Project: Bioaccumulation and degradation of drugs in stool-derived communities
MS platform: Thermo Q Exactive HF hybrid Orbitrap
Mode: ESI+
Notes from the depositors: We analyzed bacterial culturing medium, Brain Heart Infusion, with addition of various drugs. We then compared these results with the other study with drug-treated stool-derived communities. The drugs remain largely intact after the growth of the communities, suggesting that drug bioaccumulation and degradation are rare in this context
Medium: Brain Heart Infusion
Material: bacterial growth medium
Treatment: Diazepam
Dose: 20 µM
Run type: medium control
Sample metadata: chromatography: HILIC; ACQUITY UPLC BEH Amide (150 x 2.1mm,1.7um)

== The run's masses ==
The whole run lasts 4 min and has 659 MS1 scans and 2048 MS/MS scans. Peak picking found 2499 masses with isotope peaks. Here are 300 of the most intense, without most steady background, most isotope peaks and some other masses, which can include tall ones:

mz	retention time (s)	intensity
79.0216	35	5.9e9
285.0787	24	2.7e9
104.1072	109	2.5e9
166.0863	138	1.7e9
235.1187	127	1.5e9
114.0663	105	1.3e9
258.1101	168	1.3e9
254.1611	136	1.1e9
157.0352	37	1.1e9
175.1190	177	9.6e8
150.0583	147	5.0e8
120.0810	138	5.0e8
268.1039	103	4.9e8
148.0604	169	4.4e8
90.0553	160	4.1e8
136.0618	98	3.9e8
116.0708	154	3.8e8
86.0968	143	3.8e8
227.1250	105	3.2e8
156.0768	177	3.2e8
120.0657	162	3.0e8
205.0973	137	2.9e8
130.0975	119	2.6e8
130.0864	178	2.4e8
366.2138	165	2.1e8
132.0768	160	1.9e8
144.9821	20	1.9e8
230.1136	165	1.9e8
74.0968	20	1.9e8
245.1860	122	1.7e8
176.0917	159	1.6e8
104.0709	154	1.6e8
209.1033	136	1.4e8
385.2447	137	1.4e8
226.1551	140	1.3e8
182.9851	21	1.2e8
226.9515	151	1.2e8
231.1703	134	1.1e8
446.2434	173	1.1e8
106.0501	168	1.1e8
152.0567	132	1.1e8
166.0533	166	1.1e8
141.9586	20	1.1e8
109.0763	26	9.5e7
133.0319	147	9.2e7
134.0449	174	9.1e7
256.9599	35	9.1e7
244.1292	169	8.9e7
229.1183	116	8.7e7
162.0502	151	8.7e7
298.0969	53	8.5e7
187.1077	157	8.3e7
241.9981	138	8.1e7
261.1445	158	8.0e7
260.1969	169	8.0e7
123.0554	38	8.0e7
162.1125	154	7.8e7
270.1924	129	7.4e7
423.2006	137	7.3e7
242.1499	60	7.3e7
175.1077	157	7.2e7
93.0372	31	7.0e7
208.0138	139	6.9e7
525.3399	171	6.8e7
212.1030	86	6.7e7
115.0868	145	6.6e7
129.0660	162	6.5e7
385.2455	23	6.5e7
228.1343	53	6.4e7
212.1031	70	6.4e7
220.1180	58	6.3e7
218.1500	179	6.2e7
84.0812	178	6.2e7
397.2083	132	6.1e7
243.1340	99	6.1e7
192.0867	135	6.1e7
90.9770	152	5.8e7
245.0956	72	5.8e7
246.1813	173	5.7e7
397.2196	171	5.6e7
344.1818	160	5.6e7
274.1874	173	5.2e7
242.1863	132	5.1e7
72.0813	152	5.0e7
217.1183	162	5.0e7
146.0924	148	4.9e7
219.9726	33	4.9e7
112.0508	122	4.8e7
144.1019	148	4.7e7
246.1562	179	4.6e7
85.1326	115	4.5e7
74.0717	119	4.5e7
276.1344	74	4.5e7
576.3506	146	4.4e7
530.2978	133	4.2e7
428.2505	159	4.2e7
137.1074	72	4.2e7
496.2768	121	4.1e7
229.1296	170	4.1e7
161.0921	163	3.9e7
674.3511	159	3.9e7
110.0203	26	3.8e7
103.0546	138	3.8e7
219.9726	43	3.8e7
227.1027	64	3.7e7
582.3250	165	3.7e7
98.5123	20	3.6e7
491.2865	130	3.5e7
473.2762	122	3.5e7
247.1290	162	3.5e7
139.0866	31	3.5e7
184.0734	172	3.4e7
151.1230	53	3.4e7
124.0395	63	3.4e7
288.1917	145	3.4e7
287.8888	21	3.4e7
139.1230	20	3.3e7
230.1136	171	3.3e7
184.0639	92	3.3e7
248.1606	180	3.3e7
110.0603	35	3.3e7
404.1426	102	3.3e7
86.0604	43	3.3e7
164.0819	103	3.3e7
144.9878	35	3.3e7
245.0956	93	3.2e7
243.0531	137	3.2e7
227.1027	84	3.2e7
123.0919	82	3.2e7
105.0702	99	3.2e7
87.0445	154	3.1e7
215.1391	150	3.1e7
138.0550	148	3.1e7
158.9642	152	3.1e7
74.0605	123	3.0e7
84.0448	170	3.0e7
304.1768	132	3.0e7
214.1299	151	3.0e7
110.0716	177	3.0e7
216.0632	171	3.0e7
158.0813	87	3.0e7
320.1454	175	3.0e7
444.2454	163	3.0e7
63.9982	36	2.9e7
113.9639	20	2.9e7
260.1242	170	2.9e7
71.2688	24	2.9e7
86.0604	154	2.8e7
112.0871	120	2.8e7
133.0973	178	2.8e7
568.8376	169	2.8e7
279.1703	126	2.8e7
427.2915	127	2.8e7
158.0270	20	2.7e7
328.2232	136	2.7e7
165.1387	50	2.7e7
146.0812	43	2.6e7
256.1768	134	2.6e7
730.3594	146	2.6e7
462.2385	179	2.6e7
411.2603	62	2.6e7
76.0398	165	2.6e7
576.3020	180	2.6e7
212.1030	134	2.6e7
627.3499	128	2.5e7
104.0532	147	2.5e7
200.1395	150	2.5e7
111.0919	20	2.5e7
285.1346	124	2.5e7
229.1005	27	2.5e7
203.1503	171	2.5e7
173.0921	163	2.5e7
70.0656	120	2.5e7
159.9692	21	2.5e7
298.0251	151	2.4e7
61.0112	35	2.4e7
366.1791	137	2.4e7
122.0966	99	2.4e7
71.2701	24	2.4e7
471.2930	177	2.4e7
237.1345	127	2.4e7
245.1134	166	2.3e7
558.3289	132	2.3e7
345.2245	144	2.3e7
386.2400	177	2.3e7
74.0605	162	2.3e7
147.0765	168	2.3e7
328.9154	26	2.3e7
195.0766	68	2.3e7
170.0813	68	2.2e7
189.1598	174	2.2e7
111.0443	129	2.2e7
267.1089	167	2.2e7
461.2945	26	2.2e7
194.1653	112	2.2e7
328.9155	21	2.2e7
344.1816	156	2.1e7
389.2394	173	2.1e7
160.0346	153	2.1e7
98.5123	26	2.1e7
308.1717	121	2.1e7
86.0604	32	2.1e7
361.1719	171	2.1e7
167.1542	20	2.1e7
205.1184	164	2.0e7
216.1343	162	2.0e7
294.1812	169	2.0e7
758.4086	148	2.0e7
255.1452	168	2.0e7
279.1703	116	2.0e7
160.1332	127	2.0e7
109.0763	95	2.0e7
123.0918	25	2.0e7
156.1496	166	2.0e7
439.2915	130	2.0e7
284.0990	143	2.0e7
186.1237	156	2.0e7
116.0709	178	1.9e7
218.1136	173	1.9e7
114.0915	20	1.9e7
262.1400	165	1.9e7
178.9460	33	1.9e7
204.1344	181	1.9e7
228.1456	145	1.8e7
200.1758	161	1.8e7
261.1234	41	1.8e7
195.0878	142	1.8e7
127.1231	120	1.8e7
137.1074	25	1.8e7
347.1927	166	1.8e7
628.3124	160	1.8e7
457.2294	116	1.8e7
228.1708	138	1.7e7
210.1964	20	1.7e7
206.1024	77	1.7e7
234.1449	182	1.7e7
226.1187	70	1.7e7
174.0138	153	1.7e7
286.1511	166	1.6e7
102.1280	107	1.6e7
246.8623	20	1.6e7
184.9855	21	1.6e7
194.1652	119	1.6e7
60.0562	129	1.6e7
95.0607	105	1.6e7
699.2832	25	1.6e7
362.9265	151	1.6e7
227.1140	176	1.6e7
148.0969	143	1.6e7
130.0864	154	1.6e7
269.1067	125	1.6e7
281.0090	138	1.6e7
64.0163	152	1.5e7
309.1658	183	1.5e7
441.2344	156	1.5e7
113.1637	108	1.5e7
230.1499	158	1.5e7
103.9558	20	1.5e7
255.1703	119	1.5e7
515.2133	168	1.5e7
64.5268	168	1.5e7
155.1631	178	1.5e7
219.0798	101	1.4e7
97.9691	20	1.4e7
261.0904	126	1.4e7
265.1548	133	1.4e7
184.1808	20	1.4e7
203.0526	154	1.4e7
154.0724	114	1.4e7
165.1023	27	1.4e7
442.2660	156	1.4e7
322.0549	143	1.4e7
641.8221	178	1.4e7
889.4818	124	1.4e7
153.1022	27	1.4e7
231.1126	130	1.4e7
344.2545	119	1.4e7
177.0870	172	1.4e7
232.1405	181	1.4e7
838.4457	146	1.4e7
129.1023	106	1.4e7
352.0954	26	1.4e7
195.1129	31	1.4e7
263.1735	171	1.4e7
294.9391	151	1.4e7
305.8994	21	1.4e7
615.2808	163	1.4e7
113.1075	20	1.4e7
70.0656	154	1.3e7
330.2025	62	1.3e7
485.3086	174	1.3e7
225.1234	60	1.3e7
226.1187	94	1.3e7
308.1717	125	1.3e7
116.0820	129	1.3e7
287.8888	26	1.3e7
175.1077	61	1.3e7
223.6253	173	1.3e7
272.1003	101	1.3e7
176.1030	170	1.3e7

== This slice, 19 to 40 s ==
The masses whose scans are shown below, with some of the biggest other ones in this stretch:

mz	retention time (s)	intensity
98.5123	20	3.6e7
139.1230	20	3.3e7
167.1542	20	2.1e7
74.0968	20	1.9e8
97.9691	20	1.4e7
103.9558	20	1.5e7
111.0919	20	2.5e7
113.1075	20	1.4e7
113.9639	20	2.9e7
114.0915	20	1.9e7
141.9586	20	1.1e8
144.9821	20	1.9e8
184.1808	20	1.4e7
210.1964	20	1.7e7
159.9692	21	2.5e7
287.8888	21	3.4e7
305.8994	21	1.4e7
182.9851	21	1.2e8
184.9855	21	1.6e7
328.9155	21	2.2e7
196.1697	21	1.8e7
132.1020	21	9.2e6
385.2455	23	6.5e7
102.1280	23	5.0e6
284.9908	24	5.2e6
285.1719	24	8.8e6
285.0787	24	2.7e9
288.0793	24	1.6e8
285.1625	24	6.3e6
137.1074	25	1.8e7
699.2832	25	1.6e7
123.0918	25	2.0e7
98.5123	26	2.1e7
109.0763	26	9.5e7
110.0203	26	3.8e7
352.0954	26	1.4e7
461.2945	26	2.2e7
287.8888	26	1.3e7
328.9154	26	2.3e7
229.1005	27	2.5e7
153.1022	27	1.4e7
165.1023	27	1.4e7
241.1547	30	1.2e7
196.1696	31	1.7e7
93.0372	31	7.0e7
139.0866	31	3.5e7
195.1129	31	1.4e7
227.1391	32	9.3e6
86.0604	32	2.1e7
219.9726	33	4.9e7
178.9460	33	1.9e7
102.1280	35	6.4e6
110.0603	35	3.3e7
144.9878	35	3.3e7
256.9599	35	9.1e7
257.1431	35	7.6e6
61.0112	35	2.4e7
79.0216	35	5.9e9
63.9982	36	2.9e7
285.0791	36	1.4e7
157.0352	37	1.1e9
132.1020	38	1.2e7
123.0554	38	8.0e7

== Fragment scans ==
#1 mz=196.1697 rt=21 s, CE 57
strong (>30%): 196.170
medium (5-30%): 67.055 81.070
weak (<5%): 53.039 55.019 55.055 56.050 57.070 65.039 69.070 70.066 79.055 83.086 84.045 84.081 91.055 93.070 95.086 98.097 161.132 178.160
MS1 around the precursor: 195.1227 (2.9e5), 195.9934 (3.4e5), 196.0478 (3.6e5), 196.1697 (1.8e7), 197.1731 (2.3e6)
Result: Ion C12H22NO+, likely [M+H]+ of C12H21NO; structure open.
Fragment ions: m/z 196.170 C12H22NO+ precursor | m/z 178.160 C12H20N+ (H2O lost) | m/z 161.132 C12H17+ (H2O + NH3 lost) | m/z 98.097 C6H12N+ (C6H10O lost) | m/z 95.086 C7H11+ | m/z 93.070 C7H9+ | m/z 91.055 C7H7+ | m/z 84.081 C5H10N+ | m/z 84.045 C4H6NO+ | m/z 83.086 C6H11+ | m/z 81.070 C6H9+ | m/z 79.055 C6H7+ | m/z 70.066 C4H8N+ | m/z 69.070 C5H9+ | m/z 67.055 C5H7+ | m/z 65.039 C5H5+ | m/z 57.070 C4H9+ | m/z 56.050 C3H6N+ | m/z 55.055 C4H7+ | m/z 55.019 C3H3O+ | m/z 53.039 C4H5+
Possible structures for C12H21NO [M+H]+ (probability): 5-[(E)-oct-1-enyl]pyrrolidin-2-one, CCCCCCC=CC1CCC(=O)N1 (17%) | something else (83%)

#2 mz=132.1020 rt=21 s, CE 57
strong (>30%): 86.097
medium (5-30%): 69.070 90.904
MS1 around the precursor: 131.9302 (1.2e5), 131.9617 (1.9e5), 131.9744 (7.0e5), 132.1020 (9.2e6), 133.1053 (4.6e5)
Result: Ion C6H14NO2+, likely [M+H]+ of C6H13NO2; structure open. Likely class: Carboxylic acids and derivatives.
Fragment ions: m/z 86.097 C5H12N+ (CH2O2 lost) | m/z 69.070 C5H9+ (CH5NO2 lost)

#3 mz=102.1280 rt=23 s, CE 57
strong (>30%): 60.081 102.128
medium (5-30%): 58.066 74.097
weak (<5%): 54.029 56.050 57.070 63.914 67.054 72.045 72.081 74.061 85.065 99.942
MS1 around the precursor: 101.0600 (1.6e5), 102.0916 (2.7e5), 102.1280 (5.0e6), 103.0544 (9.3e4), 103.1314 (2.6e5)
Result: Ion formula C6H16N+; adduct and structure open. Likely class: Organonitrogen compounds.
Fragment ions: m/z 102.128 C6H16N+ precursor | m/z 74.097 C4H12N+ (C2H4 lost) | m/z 72.081 C4H10N+ (C2H6 lost) | m/z 60.081 C3H10N+ (C3H6 lost) | m/z 58.066 C3H8N+ (C3H8 lost) | m/z 57.070 C4H9+ (C2H7N lost)

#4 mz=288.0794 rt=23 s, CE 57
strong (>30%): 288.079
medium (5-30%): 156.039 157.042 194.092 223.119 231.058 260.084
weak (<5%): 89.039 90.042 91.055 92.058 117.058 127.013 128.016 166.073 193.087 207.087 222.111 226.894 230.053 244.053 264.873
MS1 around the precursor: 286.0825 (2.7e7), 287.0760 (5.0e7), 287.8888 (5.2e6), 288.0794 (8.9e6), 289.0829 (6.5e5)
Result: Mass differences fit CO to 260.084. Small ions: 89.039 C7H5+.

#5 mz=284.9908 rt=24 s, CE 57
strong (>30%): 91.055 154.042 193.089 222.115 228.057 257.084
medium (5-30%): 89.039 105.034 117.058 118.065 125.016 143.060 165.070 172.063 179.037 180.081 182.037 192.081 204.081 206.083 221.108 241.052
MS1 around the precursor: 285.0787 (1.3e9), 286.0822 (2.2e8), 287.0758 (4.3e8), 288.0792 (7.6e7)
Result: Unknown. The spectrum may be mixed.

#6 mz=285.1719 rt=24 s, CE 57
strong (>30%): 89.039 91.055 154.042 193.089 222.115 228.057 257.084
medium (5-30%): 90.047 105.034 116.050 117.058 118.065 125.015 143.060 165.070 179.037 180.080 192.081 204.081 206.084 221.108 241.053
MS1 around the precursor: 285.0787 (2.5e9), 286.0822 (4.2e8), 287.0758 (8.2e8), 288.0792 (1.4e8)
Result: Small ions: 143.060 C9H7N2+, 118.065 C8H8N+, 116.050 C8H6N+, 91.055 C7H7+. Often a marker: 91.055 (benzyl or tropylium); isomers are possible. Ranked ion formulas (unconfirmed): C16H21N4O+ 0.15. The spectrum may be mixed.

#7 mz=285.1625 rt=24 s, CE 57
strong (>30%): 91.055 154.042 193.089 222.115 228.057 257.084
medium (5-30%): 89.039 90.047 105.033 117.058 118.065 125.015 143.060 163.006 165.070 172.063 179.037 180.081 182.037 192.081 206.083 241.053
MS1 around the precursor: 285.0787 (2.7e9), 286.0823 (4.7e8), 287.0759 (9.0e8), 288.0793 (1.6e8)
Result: Small ions: 91.055 C7H7+, 89.039 C7H5+. Often a marker: 91.055 (benzyl or tropylium); isomers are possible. The spectrum may be mixed.

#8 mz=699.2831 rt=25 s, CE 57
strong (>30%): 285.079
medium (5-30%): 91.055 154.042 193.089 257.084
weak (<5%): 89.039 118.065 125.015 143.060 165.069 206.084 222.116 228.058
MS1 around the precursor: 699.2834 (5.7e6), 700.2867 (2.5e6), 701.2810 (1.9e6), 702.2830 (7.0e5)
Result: Small ions: 91.055 C7H7+.

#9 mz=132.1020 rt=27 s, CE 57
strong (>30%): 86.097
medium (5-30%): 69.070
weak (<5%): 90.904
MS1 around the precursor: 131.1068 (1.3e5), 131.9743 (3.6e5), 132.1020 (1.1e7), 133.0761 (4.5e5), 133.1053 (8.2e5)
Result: Ion C6H14NO2+, likely [M+H]+ of C6H13NO2; structure open. Likely class: Carboxylic acids and derivatives.
Fragment ions: m/z 86.097 C5H12N+ (CH2O2 lost) | m/z 69.070 C5H9+ (CH5NO2 lost)

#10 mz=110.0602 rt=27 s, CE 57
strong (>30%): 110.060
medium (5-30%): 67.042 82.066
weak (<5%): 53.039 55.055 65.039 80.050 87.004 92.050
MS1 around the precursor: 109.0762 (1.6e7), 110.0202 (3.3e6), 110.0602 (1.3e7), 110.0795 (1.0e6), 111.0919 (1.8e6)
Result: Ion formula C6H8NO+; adduct and structure open. Likely class: Pyridines and derivatives. May be an in-source fragment.
Fragment ions: m/z 110.060 C6H8NO+ precursor | m/z 92.050 C6H6N+ (H2O lost) | m/z 82.066 C5H8N+ (CO lost) | m/z 80.050 C5H6N+ (CH2O lost) | m/z 65.039 C5H5+ (CH3NO lost) | m/z 55.055 C4H7+ (C2HNO lost) | m/z 53.039 C4H5+ (C2H3NO lost)

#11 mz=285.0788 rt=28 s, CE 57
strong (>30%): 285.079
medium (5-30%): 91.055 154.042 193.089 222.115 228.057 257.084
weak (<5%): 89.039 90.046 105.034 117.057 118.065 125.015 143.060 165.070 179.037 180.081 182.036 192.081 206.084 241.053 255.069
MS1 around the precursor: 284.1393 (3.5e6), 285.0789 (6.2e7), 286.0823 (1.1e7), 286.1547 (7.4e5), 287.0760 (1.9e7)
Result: Ion formula C16H14ClN2O+; adduct and structure open. Likely class: Benzodiazepines.
Fragment ions: m/z 285.079 C16H14ClN2O+ precursor | m/z 257.084 C15H14ClN2+ (CO lost) | m/z 255.069 C15H12ClN2+ (CH2O lost) | m/z 241.053 C14H10ClN2+ (C2H4O lost) | m/z 228.057 C14H11ClN+ (C2H3NO lost) | m/z 222.115 C15H14N2+• | m/z 206.084 C14H10N2+• | m/z 193.089 C14H11N+• | m/z 192.081 C14H10N+ (C2H4ClNO lost) | m/z 182.036 C9H9ClNO+ | m/z 180.081 C13H10N+ | m/z 179.037 C9H8ClN2+ | m/z 165.070 C13H9+ | m/z 154.042 C8H9ClN+ | m/z 143.060 C9H7N2+ | m/z 125.015 C7H6Cl+ | m/z 118.065 C8H8N+ | m/z 117.057 C8H7N+• | m/z 105.034 C7H5O+ | m/z 91.055 C7H7+ | m/z 90.046 C7H6+• | m/z 89.039 C7H5+

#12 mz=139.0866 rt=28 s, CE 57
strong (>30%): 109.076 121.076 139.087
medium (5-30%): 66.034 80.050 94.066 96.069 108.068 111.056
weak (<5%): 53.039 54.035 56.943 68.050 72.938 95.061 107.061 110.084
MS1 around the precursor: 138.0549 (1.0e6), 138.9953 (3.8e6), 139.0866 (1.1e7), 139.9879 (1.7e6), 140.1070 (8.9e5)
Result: Ion C7H11N2O+, likely [M+H]+ of C7H10N2O; structure open.
Fragment ions: m/z 139.087 C7H11N2O+ precursor | m/z 121.076 C7H9N2+ (H2O lost) | m/z 111.056 C5H7N2O+ (C2H4 lost) | m/z 109.076 C6H9N2+ (CH2O lost) | m/z 108.068 C6H8N2+• | m/z 94.066 C6H8N+ (CH3NO lost) | m/z 80.050 C5H6N+ (C2H5NO lost) | m/z 66.034 C4H4N+ (C3H7NO lost)

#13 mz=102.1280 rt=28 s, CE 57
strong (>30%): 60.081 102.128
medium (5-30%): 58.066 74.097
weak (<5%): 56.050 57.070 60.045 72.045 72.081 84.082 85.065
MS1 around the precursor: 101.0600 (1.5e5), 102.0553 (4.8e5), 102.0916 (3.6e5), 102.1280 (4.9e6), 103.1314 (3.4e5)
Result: Ion formula C6H16N+; adduct and structure open. Likely class: Organonitrogen compounds.
Fragment ions: m/z 102.128 C6H16N+ precursor | m/z 74.097 C4H12N+ (C2H4 lost) | m/z 60.081 C3H10N+ (C3H6 lost) | m/z 58.066 C3H8N+ (C3H8 lost) | m/z 57.070 C4H9+ (C2H7N lost)

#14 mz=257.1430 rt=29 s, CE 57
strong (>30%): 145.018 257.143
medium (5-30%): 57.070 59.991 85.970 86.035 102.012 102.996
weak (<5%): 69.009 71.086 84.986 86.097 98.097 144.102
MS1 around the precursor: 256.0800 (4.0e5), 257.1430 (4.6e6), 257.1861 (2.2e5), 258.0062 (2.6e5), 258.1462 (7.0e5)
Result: Ion C11H21N4OS+, likely [M+H]+ of C11H20N4OS; structure open.
Fragment ions: m/z 257.143 C11H21N4OS+ precursor | m/z 102.996 C2H3N2OS+ | m/z 85.970 C2NOS+ | m/z 84.986 C2HN2S+ | m/z 71.086 C5H11+ | m/z 69.009 C2HN2O+ | m/z 59.991 CH2NS+ | m/z 57.070 C4H9+
Possible structures for C11H20N4OS [M+H]+ (probability): CCCCCCCCSc1nc(N)[nH]c(=O)n1 (in silico) (10%) | CCCCCCCCOc1nc(=S)nc(N)[nH]1 (in silico) (4%) | something else (86%)

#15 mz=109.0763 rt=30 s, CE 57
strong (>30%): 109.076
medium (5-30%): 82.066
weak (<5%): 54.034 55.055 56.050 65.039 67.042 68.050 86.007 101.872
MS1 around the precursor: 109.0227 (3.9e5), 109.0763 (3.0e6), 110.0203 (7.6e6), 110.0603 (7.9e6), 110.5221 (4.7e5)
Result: Ion formula C6H9N2+; adduct and structure open.
Fragment ions: m/z 109.076 C6H9N2+ precursor | m/z 82.066 C5H8N+ (HCN lost) | m/z 68.050 C4H6N+ (C2H3N lost) | m/z 65.039 C5H5+ (CH4N2 lost) | m/z 56.050 C3H6N+ (C3H3N lost) | m/z 55.055 C4H7+ (C2H2N2 lost) | m/z 54.034 C3H4N+ (C3H5N lost)

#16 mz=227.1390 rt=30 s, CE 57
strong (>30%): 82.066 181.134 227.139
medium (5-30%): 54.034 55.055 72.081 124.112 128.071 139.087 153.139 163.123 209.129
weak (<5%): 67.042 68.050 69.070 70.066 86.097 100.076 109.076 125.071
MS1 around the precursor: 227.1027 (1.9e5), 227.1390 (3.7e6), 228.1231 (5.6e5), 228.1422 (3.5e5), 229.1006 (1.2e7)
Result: Ion C11H19N2O3+, likely [M+H]+ of C11H18N2O3; structure open. Likely class: Carboxylic acids and derivatives.
Fragment ions: m/z 227.139 C11H19N2O3+ precursor | m/z 209.129 C11H17N2O2+ (H2O lost) | m/z 181.134 C10H17N2O+ (CH2O2 lost) | m/z 163.123 C10H15N2+ (CH2O2 + H2O lost) | m/z 153.139 C9H17N2+ (C2H2O3 lost) | m/z 139.087 C7H11N2O+ (C4H8O2 lost) | m/z 128.071 C6H10NO2+ (C5H9NO lost) | m/z 125.071 C6H9N2O+ | m/z 124.112 C8H14N+ | m/z 100.076 C5H10NO+ | m/z 86.097 C5H12N+ | m/z 82.066 C5H8N+ | m/z 72.081 C4H10N+ | m/z 70.066 C4H8N+ | m/z 55.055 C4H7+ | m/z 54.034 C3H4N+
Possible structures for C11H18N2O3 [M+H]+ (probability): CC(C)C(NC(=O)C1=NCCCC1)C(=O)O (in silico) (17%) | something else (83%)

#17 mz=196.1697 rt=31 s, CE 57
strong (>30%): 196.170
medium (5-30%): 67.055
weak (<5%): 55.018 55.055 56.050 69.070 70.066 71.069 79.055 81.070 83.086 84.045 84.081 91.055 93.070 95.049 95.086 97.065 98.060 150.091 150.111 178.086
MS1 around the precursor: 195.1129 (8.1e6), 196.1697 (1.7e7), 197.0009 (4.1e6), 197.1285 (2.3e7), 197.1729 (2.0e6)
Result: Ion C12H22NO+, likely [M+H]+ of C12H21NO; structure open.
Fragment ions: m/z 196.170 C12H22NO+ precursor | m/z 98.060 C5H8NO+ (C7H14 lost) | m/z 97.065 C6H9O+ (C6H13N lost) | m/z 95.086 C7H11+ | m/z 95.049 C6H7O+ | m/z 93.070 C7H9+ | m/z 91.055 C7H7+ | m/z 84.081 C5H10N+ | m/z 84.045 C4H6NO+ | m/z 83.086 C6H11+ | m/z 81.070 C6H9+ | m/z 79.055 C6H7+ | m/z 70.066 C4H8N+ | m/z 69.070 C5H9+ | m/z 67.055 C5H7+ | m/z 56.050 C3H6N+ | m/z 55.055 C4H7+ | m/z 55.018 C3H3O+
Possible structures for C12H21NO [M+H]+ (probability): 5-[(E)-oct-1-enyl]pyrrolidin-2-one, CCCCCCC=CC1CCC(=O)N1 (16%) | something else (84%)

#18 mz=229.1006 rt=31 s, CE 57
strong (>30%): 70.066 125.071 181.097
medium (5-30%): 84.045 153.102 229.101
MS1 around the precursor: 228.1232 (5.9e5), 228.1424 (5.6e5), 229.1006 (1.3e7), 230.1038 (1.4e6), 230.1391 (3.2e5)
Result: Ion formula C10H17N2O2S+; adduct and structure open.
Fragment ions: m/z 229.101 C10H17N2O2S+ precursor | m/z 181.097 C9H13N2O2+ (CH4S lost) | m/z 153.102 C8H13N2O+ (C2H4OS lost) | m/z 125.071 C6H9N2O+ | m/z 84.045 C4H6NO+ | m/z 70.066 C4H8N+

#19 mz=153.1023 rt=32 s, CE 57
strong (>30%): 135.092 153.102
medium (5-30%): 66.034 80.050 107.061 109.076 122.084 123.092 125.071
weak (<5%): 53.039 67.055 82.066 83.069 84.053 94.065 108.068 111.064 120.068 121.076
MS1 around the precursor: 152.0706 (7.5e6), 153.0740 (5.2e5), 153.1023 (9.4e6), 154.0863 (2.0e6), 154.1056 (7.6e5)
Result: Ion formula C8H13N2O+; adduct and structure open. Likely class: Diazines.
Fragment ions: m/z 153.102 C8H13N2O+ precursor | m/z 135.092 C8H11N2+ (H2O lost) | m/z 125.071 C6H9N2O+ (C2H4 lost) | m/z 123.092 C7H11N2+ (CH2O lost) | m/z 109.076 C6H9N2+ (C2H4O lost) | m/z 107.061 C6H7N2+ (C2H6O lost) | m/z 80.050 C5H6N+ (C3H7NO lost) | m/z 66.034 C4H4N+ (C4H9NO lost)

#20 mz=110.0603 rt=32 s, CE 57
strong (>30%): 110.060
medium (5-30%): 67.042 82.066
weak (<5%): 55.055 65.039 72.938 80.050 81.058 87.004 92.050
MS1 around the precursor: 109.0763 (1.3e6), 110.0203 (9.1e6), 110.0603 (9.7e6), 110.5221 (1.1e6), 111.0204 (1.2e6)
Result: Ion C6H8NO+, likely [M+H]+ of C6H7NO; structure open. Likely class: Pyridines and derivatives.
Fragment ions: m/z 110.060 C6H8NO+ precursor | m/z 92.050 C6H6N+ (H2O lost) | m/z 82.066 C5H8N+ (CO lost) | m/z 80.050 C5H6N+ (CH2O lost) | m/z 65.039 C5H5+ (CH3NO lost) | m/z 55.055 C4H7+ (C2HNO lost)
Possible structures for C6H7NO [M+H]+ (probability): 3-Hydroxy-2-methylpyridine, Cc1ncccc1O (28%) | 6-Methyl-3-hydroxypyridine, Cc1ccc(O)cn1 (4%) | something else (68%)

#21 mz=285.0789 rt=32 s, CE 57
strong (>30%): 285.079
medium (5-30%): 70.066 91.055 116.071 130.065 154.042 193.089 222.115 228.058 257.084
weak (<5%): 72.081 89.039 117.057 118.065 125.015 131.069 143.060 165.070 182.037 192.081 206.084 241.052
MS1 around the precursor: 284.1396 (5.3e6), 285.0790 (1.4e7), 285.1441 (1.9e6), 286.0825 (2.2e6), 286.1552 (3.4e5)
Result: Ion C16H14ClN2O+, likely [M+H]+ of C16H13ClN2O; structure open. Likely class: Benzodiazepines.
Fragment ions: m/z 285.079 C16H14ClN2O+ precursor | m/z 257.084 C15H14ClN2+ (CO lost) | m/z 228.058 C14H11ClN+ (C2H3NO lost) | m/z 222.115 C15H14N2+• | m/z 206.084 C14H10N2+• | m/z 193.089 C14H11N+• | m/z 192.081 C14H10N+ (C2H4ClNO lost) | m/z 182.037 C9H9ClNO+ | m/z 165.070 C13H9+ | m/z 154.042 C8H9ClN+ | m/z 143.060 C9H7N2+ | m/z 130.065 C9H8N+ | m/z 125.015 C7H6Cl+ | m/z 118.065 C8H8N+ | m/z 117.057 C8H7N+• | m/z 91.055 C7H7+ | m/z 89.039 C7H5+ | m/z 70.066 C4H8N+
Possible structures for C16H13ClN2O [M+H]+ (probability): O=CN1CCN=C(c2ccccc2)c2cc(Cl)ccc21 (9%) | CN1N=C(c2ccccc2)c2cc(Cl)ccc2CC1=O (4%) | 7-chloro-1-methyl-5-phenyl-2H-1,4-benzodiazepin-3-one, CN1CC(=O)N=C(c2ccccc2)c2cc(Cl)ccc21 (3%) | something else (84%)

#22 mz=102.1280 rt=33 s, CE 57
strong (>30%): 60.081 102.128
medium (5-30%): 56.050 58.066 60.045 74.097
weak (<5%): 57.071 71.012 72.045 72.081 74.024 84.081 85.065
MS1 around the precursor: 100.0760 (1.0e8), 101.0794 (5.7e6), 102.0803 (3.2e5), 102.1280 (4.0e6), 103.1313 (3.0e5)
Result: Ion formula C6H16N+; adduct and structure open. Likely class: Organonitrogen compounds.
Fragment ions: m/z 102.128 C6H16N+ precursor | m/z 74.097 C4H12N+ (C2H4 lost) | m/z 72.081 C4H10N+ (C2H6 lost) | m/z 60.081 C3H10N+ (C3H6 lost) | m/z 58.066 C3H8N+ (C3H8 lost) | m/z 57.071 C4H9+ (C2H7N lost)

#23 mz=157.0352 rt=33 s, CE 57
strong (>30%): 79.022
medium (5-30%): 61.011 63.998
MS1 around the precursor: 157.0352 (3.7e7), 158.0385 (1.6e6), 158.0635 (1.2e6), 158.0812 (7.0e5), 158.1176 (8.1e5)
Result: Ion formula C4H13O2S2+; adduct and structure open.
Fragment ions: m/z 79.022 C2H7OS+ (C2H6OS lost) | m/z 61.011 C2H5S+

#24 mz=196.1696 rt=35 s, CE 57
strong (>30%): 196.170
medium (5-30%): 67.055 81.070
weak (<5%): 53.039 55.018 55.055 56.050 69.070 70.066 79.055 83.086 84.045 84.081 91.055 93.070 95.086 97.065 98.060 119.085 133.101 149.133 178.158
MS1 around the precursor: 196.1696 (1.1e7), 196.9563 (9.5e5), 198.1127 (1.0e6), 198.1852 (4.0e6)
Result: Ion C12H22NO+, likely [M+H]+ of C12H21NO; structure open.
Fragment ions: m/z 196.170 C12H22NO+ precursor | m/z 149.133 C11H17+ (CH5NO lost) | m/z 133.101 C10H13+ | m/z 119.085 C9H11+ | m/z 98.060 C5H8NO+ (C7H14 lost) | m/z 97.065 C6H9O+ (C6H13N lost) | m/z 95.086 C7H11+ | m/z 93.070 C7H9+ | m/z 91.055 C7H7+ | m/z 84.081 C5H10N+ | m/z 84.045 C4H6NO+ | m/z 83.086 C6H11+ | m/z 81.070 C6H9+ | m/z 79.055 C6H7+ | m/z 70.066 C4H8N+ | m/z 69.070 C5H9+ | m/z 67.055 C5H7+ | m/z 56.050 C3H6N+ | m/z 55.055 C4H7+ | m/z 55.018 C3H3O+ | m/z 53.039 C4H5+
Possible structures for C12H21NO [M+H]+ (probability): 5-[(E)-oct-1-enyl]pyrrolidin-2-one, CCCCCCC=CC1CCC(=O)N1 (16%) | something else (84%)

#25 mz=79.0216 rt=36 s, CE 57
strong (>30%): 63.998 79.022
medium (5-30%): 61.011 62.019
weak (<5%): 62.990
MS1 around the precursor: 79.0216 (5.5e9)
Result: Best structure, with high confidence: Dimethyl sulfoxide, C[S+](C)[O-] (C2H6OS, [M+H]+).
Fragment ions: m/z 79.022 C2H7OS+ precursor | m/z 61.011 C2H5S+ (H2O lost)
Possible structures for C2H6OS [M+H]+ (probability): Dimethyl sulfoxide, C[S+](C)[O-] (90%) | something else (10%)

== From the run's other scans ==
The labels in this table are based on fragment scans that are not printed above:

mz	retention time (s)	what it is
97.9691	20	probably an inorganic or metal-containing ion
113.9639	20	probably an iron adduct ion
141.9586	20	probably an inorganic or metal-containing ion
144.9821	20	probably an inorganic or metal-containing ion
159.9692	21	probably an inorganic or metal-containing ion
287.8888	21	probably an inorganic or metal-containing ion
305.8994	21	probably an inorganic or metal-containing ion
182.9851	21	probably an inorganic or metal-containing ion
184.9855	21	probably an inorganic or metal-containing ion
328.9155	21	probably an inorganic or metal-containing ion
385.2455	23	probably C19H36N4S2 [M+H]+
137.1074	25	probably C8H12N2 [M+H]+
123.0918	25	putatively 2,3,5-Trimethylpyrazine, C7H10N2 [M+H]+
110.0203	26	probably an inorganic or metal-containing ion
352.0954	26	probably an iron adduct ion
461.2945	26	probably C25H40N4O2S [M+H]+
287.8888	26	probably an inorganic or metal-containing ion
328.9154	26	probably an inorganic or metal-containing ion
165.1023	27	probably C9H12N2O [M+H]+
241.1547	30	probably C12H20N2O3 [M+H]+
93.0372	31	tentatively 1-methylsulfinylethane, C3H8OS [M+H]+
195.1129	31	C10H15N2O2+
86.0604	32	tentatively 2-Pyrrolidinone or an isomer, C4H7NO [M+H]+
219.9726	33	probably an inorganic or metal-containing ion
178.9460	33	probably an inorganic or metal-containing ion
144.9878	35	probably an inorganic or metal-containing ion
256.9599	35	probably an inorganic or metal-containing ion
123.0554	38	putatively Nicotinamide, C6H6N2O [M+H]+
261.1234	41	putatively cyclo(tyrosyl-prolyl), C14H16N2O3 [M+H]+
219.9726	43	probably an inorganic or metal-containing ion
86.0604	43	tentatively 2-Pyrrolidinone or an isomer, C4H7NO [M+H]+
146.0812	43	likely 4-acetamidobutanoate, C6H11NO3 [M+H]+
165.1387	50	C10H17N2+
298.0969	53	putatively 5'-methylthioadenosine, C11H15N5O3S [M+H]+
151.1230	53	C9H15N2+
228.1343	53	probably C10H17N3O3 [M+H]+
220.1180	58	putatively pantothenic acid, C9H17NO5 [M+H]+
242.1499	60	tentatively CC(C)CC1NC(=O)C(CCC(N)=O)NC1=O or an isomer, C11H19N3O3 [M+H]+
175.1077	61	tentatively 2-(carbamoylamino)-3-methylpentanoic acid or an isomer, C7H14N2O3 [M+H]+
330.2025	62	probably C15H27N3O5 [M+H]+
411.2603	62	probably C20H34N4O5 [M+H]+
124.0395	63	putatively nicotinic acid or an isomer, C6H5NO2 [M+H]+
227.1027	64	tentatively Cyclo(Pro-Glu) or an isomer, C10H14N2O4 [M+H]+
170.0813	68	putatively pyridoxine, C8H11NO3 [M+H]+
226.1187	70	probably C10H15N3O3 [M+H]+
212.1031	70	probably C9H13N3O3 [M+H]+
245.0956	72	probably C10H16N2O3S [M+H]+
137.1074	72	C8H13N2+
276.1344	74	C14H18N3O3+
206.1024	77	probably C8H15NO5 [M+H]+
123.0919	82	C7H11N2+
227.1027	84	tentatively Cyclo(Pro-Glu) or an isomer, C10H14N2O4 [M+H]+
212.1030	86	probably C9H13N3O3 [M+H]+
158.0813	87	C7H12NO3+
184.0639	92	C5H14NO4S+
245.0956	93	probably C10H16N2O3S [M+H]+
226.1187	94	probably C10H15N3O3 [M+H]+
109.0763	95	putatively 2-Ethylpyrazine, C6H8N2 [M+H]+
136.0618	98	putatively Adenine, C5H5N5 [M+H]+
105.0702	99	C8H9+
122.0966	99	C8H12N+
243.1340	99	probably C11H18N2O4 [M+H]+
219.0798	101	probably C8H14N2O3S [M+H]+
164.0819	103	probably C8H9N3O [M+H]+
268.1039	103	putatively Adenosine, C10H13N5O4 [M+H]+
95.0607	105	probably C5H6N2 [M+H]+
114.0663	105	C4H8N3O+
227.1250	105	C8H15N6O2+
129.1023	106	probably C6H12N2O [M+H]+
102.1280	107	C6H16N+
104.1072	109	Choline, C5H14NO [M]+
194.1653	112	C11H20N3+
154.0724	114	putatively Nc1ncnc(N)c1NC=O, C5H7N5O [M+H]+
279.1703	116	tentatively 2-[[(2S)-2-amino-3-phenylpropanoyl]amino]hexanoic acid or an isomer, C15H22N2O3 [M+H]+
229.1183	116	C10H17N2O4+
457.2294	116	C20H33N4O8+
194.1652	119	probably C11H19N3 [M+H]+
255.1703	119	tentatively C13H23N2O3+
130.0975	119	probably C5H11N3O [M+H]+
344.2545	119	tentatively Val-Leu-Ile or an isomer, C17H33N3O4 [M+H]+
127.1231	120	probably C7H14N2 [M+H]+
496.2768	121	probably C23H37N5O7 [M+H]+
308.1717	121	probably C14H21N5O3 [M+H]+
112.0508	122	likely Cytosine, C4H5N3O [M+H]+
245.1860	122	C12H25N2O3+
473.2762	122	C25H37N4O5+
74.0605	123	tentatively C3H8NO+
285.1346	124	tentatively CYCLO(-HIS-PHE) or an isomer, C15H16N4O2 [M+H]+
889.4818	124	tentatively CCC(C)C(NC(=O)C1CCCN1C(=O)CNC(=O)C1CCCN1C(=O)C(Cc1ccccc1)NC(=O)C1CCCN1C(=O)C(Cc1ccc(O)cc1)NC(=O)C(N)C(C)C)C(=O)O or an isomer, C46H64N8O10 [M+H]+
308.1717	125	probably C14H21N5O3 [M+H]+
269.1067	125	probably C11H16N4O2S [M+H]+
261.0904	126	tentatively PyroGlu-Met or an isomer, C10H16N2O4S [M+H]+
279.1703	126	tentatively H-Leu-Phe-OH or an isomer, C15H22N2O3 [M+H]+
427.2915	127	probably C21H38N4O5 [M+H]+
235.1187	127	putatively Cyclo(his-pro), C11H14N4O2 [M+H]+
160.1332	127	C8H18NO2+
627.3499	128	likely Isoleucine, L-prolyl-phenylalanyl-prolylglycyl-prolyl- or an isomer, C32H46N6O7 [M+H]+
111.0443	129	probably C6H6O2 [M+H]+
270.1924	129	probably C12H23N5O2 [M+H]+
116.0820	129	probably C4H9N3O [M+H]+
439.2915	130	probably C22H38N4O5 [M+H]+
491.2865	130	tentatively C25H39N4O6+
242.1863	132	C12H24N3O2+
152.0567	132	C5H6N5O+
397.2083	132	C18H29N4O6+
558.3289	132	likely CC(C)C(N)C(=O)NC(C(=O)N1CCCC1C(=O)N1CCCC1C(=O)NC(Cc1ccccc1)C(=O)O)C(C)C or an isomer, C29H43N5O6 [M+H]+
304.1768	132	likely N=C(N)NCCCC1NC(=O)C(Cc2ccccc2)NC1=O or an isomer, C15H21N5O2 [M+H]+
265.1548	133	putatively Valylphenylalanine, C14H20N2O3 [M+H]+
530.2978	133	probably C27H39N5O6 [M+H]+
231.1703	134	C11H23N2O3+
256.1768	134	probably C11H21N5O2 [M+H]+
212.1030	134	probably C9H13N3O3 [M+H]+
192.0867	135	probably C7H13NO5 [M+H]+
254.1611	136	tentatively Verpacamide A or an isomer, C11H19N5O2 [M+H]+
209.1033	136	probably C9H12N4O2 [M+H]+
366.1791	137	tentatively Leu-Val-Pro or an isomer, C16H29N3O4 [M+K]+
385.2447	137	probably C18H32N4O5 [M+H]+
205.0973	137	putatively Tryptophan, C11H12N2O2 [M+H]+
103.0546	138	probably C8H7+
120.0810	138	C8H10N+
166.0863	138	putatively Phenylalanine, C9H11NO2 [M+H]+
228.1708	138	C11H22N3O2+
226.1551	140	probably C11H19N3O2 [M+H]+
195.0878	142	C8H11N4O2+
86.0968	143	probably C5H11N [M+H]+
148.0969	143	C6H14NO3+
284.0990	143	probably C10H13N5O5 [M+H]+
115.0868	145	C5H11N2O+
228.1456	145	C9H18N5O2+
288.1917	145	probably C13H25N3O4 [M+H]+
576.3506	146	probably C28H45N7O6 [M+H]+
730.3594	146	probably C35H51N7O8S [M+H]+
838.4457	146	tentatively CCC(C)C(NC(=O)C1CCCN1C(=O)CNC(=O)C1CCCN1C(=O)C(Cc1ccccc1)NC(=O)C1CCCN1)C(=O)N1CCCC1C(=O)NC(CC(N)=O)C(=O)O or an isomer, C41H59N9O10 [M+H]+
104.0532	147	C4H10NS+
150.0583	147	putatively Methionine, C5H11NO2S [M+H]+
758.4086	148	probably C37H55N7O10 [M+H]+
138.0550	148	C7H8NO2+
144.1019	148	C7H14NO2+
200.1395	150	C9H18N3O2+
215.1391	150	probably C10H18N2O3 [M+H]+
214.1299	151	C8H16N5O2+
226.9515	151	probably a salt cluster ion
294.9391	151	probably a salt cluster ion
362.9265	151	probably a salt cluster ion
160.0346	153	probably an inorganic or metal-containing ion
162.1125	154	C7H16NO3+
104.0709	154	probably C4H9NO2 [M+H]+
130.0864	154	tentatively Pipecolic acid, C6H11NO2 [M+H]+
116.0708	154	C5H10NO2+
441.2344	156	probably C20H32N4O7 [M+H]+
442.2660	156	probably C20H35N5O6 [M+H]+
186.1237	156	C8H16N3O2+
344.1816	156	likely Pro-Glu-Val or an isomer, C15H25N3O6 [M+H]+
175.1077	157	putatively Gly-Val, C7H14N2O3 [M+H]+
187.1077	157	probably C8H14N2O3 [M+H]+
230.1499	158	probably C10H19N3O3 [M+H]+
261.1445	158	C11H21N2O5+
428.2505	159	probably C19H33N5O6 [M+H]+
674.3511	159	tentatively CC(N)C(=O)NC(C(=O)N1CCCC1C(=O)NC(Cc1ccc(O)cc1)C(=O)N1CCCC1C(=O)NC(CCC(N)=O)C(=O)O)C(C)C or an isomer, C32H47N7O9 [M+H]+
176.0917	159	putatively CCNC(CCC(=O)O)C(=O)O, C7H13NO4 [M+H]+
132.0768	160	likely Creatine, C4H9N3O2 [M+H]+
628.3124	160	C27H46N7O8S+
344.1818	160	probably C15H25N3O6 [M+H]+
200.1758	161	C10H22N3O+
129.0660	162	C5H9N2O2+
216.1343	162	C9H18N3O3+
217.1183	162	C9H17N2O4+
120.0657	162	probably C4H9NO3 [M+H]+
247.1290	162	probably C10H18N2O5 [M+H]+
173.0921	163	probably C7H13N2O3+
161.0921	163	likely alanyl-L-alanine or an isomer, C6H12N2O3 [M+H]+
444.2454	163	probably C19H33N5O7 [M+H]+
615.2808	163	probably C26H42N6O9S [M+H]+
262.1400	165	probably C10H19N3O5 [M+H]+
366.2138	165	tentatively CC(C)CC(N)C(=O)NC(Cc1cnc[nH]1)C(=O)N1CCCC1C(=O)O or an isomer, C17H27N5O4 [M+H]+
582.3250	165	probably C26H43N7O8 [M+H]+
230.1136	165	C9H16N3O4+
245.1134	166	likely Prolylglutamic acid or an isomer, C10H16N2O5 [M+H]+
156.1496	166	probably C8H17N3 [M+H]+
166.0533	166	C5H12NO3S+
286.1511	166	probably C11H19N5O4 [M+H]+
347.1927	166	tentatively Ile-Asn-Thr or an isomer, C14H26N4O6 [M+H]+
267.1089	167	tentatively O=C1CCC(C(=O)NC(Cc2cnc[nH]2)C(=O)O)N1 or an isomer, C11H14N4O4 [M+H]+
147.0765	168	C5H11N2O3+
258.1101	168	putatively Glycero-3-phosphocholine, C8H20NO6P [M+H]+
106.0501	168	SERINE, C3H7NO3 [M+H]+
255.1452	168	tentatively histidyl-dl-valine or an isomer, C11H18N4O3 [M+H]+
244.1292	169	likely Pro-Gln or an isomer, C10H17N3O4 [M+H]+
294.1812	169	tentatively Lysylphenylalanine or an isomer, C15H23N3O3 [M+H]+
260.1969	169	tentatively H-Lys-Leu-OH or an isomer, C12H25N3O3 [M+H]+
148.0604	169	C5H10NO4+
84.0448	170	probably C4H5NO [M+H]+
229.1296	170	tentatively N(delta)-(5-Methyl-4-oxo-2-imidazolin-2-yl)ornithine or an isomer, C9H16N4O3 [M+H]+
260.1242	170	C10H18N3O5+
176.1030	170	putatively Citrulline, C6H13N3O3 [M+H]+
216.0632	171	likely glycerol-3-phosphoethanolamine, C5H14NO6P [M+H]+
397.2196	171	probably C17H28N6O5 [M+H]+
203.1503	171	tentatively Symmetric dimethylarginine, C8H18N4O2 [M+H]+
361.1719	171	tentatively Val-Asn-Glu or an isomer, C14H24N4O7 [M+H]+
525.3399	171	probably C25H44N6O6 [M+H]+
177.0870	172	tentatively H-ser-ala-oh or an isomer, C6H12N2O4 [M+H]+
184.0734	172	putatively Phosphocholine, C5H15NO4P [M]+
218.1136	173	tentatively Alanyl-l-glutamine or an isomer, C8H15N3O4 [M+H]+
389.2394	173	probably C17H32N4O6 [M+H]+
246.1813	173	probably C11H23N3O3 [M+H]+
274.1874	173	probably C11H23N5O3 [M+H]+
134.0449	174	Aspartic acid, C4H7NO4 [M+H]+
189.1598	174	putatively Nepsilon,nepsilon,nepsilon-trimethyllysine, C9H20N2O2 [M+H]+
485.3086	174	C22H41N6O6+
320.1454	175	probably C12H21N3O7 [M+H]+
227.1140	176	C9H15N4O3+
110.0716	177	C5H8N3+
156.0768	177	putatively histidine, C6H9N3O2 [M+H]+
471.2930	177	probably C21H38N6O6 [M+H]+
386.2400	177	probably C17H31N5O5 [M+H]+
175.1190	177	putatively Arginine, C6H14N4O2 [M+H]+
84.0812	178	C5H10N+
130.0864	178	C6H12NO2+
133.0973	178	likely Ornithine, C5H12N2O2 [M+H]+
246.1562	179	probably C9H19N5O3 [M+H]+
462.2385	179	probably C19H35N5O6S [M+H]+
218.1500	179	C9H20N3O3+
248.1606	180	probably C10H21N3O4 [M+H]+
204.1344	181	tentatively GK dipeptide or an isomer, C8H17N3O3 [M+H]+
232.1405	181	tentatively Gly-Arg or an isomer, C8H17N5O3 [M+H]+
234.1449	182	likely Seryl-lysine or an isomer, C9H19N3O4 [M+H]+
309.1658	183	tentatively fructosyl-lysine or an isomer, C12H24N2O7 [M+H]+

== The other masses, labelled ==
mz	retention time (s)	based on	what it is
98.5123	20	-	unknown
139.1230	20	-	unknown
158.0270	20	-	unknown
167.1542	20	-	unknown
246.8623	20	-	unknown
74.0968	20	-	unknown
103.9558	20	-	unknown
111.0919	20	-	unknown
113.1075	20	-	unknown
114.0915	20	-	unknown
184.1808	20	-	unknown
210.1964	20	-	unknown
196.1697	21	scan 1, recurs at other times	probably C12H21NO [M+H]+ (perhaps background, or a peak's tail)
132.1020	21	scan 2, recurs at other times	probably C6H13NO2 [M+H]+ (perhaps background, or a peak's tail)
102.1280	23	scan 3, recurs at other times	C6H16N+ (perhaps background, or a peak's tail)
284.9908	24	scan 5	unknown
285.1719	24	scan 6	unknown
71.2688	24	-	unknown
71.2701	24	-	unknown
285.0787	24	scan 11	C16H14ClN2O+
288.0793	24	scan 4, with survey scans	probably an isotope peak of 285.0787
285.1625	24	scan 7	unknown
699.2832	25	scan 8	unknown
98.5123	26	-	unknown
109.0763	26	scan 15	C6H9N2+
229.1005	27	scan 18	C10H17N2O2S+
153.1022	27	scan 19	C8H13N2O+
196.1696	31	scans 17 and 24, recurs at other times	probably C12H21NO [M+H]+ (perhaps background, or a peak's tail)
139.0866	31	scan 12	probably C7H10N2O [M+H]+
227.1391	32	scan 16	probably C11H18N2O3 [M+H]+
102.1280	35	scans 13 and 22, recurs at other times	C6H16N+ (perhaps background, or a peak's tail)
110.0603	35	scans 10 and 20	probably C6H7NO [M+H]+
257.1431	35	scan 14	probably C11H20N4OS [M+H]+
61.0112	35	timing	probably [M+H-H2O]+ of the molecule that gives 79.0216 (Dimethyl sulfoxide), usually a lab contaminant
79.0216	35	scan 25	Dimethyl sulfoxide, C2H6OS [M+H]+, usually a lab contaminant
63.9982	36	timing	probably an in-source fragment of the molecule that gives 79.0216 (Dimethyl sulfoxide), usually a lab contaminant
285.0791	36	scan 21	probably C16H13ClN2O [M+H]+
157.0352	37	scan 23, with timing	probably [2M+H]+ of the molecule that gives 79.0216 (Dimethyl sulfoxide), usually a lab contaminant
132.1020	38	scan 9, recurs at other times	probably C6H13NO2 [M+H]+ (perhaps background, or a peak's tail)
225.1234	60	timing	probably [M+H-NH3]+ of the molecule that gives 242.1499 (tentatively CC(C)CC1NC(=O)C(CCC(N)=O)NC1=O or an isomer)
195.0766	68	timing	probably [M+H-NH3]+ of the molecule that gives 212.1031 (C9H13N3O3)
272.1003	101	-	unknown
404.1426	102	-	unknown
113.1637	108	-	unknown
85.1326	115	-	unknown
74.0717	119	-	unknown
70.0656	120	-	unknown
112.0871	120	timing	probably [M+H-H2O]+ of the molecule that gives 130.0975 (C5H11N3O)
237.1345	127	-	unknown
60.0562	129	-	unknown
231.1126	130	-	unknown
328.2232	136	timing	probably [M+H]+ of the molecule that gives 366.1791 (tentatively Leu-Val-Pro or an isomer)
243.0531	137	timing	probably [M+K]+ of the molecule that gives 205.0973 (putatively Tryptophan)
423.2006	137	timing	probably [M+K]+ of the molecule that gives 385.2447 (C18H32N4O5)
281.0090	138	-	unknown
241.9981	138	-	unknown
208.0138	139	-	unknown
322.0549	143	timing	probably [M+K]+ of the molecule that gives 284.0990 (C10H13N5O5)
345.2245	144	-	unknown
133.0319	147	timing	probably [M+H-NH3]+ of the molecule that gives 150.0583 (putatively Methionine)
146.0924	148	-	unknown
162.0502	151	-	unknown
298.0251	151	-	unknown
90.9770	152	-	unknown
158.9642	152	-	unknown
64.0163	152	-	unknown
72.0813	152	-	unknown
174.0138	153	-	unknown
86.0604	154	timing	probably [M+H-H2O]+ of the molecule that gives 104.0709 (C4H9NO2)
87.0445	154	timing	probably [M+H-NH3]+ of the molecule that gives 104.0709 (C4H9NO2)
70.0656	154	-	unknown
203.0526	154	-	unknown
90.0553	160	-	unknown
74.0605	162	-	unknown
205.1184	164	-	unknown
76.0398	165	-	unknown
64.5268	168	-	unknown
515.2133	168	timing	probably [2M+H]+ of the molecule that gives 258.1101 (putatively Glycero-3-phosphocholine)
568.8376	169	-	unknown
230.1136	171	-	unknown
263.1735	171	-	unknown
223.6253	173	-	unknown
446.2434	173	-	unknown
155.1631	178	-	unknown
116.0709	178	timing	probably [M+H-NH3]+ of the molecule that gives 133.0973 (likely Ornithine)
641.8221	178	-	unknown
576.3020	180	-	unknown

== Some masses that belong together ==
- At 35 s, 4 masses probably come from one molecule, Dimethyl sulfoxide (C2H6OS), usually a lab contaminant: 79.0216 [M+H]+, 61.0112 [M+H-H2O]+, 157.0352 [2M+H]+ and 63.9982 fragment.
- At 60 s, 2 masses probably come from one molecule, tentatively CC(C)CC1NC(=O)C(CCC(N)=O)NC1=O or an isomer (C11H19N3O3): 242.1499 [M+H]+ and 225.1234 [M+H-NH3]+.
- At 70 s, 2 masses probably come from one molecule, C9H13N3O3: 212.1031 [M+H]+ and 195.0766 [M+H-NH3]+.
- At 119 s, 2 masses probably come from one molecule, C5H11N3O: 130.0975 [M+H]+ and 112.0871 [M+H-H2O]+.
- At 137 s, 2 masses probably come from one molecule, tentatively Leu-Val-Pro or an isomer (C16H29N3O4): 366.1791 [M+K]+ and 328.2232 [M+H]+.
- At 137 s, 2 masses probably come from one molecule, C18H32N4O5: 385.2447 [M+H]+ and 423.2006 [M+K]+.
- At 137 s, 2 masses probably come from one molecule, putatively Tryptophan (C11H12N2O2): 205.0973 [M+H]+ and 243.0531 [M+K]+.
- At 143 s, 2 masses probably come from one molecule, C10H13N5O5: 284.0990 [M+H]+ and 322.0549 [M+K]+.
- At 147 s, 2 masses probably come from one molecule, putatively Methionine (C5H11NO2S): 150.0583 [M+H]+ and 133.0319 [M+H-NH3]+.
- At 154 s, 3 masses probably come from one molecule, C4H9NO2: 104.0709 [M+H]+, 86.0604 [M+H-H2O]+ and 87.0445 [M+H-NH3]+.
- At 168 s, 2 masses probably come from one molecule, putatively Glycero-3-phosphocholine (C8H20NO6P): 258.1101 [M+H]+ and 515.2133 [2M+H]+.
- At 178 s, 2 masses probably come from one molecule, likely Ornithine (C5H12N2O2): 133.0973 [M+H]+ and 116.0709 [M+H-NH3]+.